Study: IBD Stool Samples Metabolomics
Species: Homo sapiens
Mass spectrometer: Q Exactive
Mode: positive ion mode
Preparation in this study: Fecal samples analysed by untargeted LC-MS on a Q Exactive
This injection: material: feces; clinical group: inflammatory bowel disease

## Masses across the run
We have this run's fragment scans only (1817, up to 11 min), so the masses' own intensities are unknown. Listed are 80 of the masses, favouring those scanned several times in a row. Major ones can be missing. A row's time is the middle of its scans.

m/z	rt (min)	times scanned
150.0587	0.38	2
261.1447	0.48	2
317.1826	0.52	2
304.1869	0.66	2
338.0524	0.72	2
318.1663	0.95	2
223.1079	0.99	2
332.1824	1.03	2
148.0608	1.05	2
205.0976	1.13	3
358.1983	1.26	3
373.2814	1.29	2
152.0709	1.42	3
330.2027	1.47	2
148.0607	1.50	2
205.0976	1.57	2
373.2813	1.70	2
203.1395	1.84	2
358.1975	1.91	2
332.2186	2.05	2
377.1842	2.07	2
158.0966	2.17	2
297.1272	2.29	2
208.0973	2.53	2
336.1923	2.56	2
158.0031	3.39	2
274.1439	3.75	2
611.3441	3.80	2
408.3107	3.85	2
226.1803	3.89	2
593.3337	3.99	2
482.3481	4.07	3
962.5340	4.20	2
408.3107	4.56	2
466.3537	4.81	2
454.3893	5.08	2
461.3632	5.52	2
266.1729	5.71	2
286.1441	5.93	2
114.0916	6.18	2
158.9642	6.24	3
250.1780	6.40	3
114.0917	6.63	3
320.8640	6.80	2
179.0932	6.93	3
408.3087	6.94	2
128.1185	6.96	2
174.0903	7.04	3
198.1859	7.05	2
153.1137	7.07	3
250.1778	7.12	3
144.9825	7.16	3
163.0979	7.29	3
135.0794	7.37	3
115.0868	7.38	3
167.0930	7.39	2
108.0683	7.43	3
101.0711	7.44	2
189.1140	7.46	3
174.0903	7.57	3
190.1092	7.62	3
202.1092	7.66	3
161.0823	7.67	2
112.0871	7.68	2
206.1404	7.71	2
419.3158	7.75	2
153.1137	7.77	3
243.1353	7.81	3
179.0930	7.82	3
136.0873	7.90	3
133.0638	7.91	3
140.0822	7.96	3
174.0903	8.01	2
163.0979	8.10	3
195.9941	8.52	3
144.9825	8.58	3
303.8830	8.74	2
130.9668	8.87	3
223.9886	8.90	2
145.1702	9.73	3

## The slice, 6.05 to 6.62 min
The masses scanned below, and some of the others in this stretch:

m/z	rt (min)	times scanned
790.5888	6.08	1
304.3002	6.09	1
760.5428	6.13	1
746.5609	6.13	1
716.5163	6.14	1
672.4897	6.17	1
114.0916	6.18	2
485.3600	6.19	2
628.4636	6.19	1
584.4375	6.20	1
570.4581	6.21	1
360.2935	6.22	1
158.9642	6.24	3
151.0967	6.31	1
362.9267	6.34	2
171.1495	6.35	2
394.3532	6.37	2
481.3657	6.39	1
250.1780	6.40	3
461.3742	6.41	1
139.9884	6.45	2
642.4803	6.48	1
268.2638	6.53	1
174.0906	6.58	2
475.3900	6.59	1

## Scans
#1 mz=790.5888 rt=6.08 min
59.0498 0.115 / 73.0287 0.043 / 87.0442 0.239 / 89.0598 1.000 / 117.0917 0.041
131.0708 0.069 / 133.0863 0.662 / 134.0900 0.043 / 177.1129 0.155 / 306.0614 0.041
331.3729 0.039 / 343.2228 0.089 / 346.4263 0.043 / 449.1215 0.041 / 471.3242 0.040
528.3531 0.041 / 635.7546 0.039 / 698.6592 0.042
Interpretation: Tentative composition C39H84NO14+.
Fragment ions:
177.1129: C8H17O4+
133.0863: C6H13O3+
131.0708: C6H11O3+
117.0917: C6H13O2+
89.0598: C4H9O2+
87.0442: C4H7O2+
73.0287: C3H5O2+
59.0498: C3H7O+
Ranked candidates for C39H80O14 [M+NH4]+:
CCCCCCCCCCCCCOCCOCCOCCOCCOCCOCCOCCOCCOCCOCCOCCOCCOCCO 0.47
other 0.53

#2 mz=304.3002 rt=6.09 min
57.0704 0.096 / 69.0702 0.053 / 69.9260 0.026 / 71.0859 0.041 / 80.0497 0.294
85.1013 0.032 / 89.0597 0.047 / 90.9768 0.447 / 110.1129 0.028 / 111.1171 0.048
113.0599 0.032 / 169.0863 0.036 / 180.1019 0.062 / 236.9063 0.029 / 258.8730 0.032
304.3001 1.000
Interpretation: Likely Cetylpyridinium, CCCCCCCCCCCCCCCC[n+]1ccccc1 or a close isomer (C21H38N, [M]+).

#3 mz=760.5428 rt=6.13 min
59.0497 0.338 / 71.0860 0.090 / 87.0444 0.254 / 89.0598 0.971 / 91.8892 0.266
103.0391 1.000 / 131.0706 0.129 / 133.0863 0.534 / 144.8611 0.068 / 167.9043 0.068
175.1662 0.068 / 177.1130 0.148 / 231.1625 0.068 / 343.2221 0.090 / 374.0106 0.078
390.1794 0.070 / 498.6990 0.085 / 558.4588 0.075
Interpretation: C37H78NO14+; most likely C37H74O14 as [M+NH4]+. No structure assigned. Likely class: Carboxylic acids and derivatives.
Fragment ions:
177.1130: C8H17O4+
133.0863: C6H13O3+
131.0706: C6H11O3+
103.0391: C4H7O3+
89.0598: C4H9O2+
87.0444: C4H7O2+
71.0860: C5H11+
59.0497: C3H7O+
Ranked candidates for C37H74O14 [M+NH4]+:
CCCCCCCCCCCCCOCCOCCOCCOCCOCCOCCOCCOCCOCCOCCOCCOCC(=O)O 0.18
CCCCCCCCCCCCCOC(=O)COCCOCCOCCOCCOCCOCCOCCOCCOCCOCCOCCO (in silico) 0.04
other 0.78

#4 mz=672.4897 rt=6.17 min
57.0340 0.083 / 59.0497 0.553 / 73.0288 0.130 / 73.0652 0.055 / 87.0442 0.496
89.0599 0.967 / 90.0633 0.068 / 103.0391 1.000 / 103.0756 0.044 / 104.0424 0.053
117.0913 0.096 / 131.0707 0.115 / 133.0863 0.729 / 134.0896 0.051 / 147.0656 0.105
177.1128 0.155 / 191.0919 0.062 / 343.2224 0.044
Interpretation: C33H70NO12+; most likely C33H66O12 as [M+NH4]+. No structure assigned. Likely class: Carboxylic acids and derivatives.
Fragment ions:
191.0919: C8H15O5+
177.1128: C8H17O4+
147.0656: C6H11O4+
133.0863: C6H13O3+
131.0707: C6H11O3+
117.0913: C6H13O2+
103.0756: C5H11O2+
103.0391: C4H7O3+
89.0599: C4H9O2+
87.0442: C4H7O2+
73.0652: C4H9O+
73.0288: C3H5O2+
59.0497: C3H7O+
57.0340: C3H5O+

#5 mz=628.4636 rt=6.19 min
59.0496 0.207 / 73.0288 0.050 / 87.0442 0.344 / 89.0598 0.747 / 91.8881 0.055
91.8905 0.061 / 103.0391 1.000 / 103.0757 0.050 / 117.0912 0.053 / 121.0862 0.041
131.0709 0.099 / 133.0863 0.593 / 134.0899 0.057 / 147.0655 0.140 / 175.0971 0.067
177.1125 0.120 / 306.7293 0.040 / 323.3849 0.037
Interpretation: C31H66NO11+; most likely C31H62O11 as [M+NH4]+. No structure assigned. Likely class: Carboxylic acids and derivatives.
Fragment ions:
177.1125: C8H17O4+
175.0971: C8H15O4+
147.0655: C6H11O4+
133.0863: C6H13O3+
131.0709: C6H11O3+
121.0862: C5H13O3+
117.0912: C6H13O2+
103.0757: C5H11O2+
103.0391: C4H7O3+
89.0598: C4H9O2+
87.0442: C4H7O2+
73.0288: C3H5O2+
59.0496: C3H7O+
Ranked candidates for C31H62O11 [M+NH4]+:
CCCCCCCCCCCCCOCCOCCOCCOCCOCCOCCOCCOCCOCC(=O)O 0.11
CCCCCCCCCCCCCOC(=O)COCCOCCOCCOCCOCCOCCOCCOCCO (in silico) 0.03
other 0.86

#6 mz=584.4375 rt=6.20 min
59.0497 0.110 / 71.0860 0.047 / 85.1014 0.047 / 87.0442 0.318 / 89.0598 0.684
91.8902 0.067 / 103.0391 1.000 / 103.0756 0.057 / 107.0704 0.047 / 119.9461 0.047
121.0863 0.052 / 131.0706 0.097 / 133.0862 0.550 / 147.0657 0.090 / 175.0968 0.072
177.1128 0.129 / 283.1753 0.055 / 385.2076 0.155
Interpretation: C29H62NO10+; most likely C29H58O10 as [M+NH4]+. No structure assigned. Likely class: Carboxylic acids and derivatives.
Fragment ions:
385.2076: C16H33O10+
283.1753: C12H27O7+
177.1128: C8H17O4+
175.0968: C8H15O4+
147.0657: C6H11O4+
133.0862: C6H13O3+
131.0706: C6H11O3+
121.0863: C5H13O3+
107.0704: C4H11O3+
103.0756: C5H11O2+
103.0391: C4H7O3+
89.0598: C4H9O2+
87.0442: C4H7O2+
85.1014: C6H13+
71.0860: C5H11+
59.0497: C3H7O+
Ranked candidates for C29H58O10 [M+NH4]+:
CCCCCCCCCCCCCOCCOCCOCCOCCOCCOCCOCCOCC(=O)O 0.24
other 0.76

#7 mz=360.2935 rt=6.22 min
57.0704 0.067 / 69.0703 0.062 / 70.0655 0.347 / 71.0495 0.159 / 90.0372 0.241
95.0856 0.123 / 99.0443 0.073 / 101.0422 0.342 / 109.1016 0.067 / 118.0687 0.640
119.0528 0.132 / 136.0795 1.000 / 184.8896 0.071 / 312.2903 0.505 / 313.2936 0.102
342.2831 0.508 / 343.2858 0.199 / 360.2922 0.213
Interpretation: C20H42NO2S+; most likely C20H41NO2S as [M+H]+. No structure assigned.
Fragment ions:
360.2922: C20H42NO2S+ (precursor)
342.2831: C20H40NOS+ (loss of H2O)
312.2903: C19H38NO2+ (loss of CH4S)
136.0795: C5H14NOS+
119.0528: C5H11OS+
118.0687: C5H12NS+
109.1016: C8H13+
101.0422: C5H9S+
99.0443: C5H7O2+
95.0856: C7H11+
90.0372: C3H8NS+
71.0495: C4H7O+
70.0655: C4H8N+
69.0703: C5H9+
57.0704: C4H9+

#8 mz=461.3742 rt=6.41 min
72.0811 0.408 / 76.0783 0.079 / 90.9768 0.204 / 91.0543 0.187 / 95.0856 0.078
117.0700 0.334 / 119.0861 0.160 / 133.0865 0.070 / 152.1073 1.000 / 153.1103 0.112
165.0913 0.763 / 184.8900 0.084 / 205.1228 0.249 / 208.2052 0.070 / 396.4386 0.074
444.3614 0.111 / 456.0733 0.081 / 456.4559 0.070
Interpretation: C28H49N2O3+; most likely C28H48N2O3 as [M+H]+. No structure assigned.
Fragment ions:
205.1228: C13H17O2+
165.0913: C10H13O2+
152.1073: C9H14NO+
119.0861: C9H11+
117.0700: C9H9+
95.0856: C7H11+
91.0543: C7H7+
72.0811: C4H10N+
Ranked candidates for C28H48N2O3 [M+H]+:
CCCCCCCCCCCCCC(=O)NC(C(=O)NC(CO)Cc1ccccc1)C(C)C (in silico) 0.18
other 0.82

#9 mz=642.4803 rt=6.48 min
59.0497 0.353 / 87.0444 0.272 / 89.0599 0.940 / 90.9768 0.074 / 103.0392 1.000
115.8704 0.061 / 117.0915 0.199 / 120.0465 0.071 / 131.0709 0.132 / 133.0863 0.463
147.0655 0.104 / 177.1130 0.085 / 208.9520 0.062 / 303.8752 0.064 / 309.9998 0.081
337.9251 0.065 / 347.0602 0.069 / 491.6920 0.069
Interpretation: C32H68NO11+; most likely C32H64O11 as [M+NH4]+. No structure assigned. Likely class: Carboxylic acids and derivatives.
Fragment ions:
177.1130: C8H17O4+
147.0655: C6H11O4+
133.0863: C6H13O3+
131.0709: C6H11O3+
117.0915: C6H13O2+
103.0392: C4H7O3+
89.0599: C4H9O2+
87.0444: C4H7O2+
59.0497: C3H7O+
Ranked candidates for C32H64O11 [M+NH4]+:
CCCCCCCCCCCCCCOCCOCCOCCOCCOCCOCCOCCOCCOCC(=O)O 0.18
CCCCCCCCCCOCCOCCOCCOCCOCCOCCOCCOCCOCC(=O)OC(C)(C)C 0.04
other 0.78

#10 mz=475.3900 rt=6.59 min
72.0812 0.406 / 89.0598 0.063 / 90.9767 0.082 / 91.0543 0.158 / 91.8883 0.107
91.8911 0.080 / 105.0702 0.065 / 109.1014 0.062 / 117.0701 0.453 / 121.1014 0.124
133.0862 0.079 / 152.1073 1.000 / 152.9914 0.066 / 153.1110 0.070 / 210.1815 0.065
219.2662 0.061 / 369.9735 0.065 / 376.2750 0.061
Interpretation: Tentative composition C29H51N2O3+.
Fragment ions:
152.1073: C9H14NO+
121.1014: C9H13+
117.0701: C9H9+
109.1014: C8H13+
105.0702: C8H9+
91.0543: C7H7+
72.0812: C4H10N+
Ranked candidates for C29H50N2O3 [M+H]+:
CCCCCCCCCCCCCCC(=O)NC(C(=O)NC(CO)Cc1ccccc1)C(C)C (in silico) 0.12
other 0.88

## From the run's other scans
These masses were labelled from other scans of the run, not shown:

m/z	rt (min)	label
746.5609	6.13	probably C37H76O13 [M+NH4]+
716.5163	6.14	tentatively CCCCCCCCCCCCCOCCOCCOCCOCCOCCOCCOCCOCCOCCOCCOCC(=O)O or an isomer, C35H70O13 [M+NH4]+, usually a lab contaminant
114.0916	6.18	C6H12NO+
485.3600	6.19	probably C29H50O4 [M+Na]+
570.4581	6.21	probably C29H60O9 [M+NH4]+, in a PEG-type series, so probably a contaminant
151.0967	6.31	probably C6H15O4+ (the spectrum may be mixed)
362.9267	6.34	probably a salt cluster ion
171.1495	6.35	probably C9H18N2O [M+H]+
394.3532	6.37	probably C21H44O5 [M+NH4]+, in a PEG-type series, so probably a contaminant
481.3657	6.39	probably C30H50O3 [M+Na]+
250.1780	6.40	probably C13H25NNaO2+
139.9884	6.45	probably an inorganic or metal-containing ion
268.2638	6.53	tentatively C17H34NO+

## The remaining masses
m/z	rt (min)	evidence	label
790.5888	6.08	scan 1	tentatively C39H84NO14+
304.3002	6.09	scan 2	likely Cetylpyridinium or an isomer, C21H38N [M]+, usually a lab contaminant
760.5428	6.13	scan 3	probably C37H74O14 [M+NH4]+
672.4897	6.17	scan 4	probably C33H66O12 [M+NH4]+
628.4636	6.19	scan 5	probably C31H62O11 [M+NH4]+
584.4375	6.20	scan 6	probably C29H58O10 [M+NH4]+
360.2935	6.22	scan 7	probably C20H41NO2S [M+H]+
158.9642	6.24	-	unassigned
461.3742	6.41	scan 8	probably C28H48N2O3 [M+H]+
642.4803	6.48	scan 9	probably C32H64O11 [M+NH4]+
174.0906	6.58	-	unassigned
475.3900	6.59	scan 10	tentatively C29H51N2O3+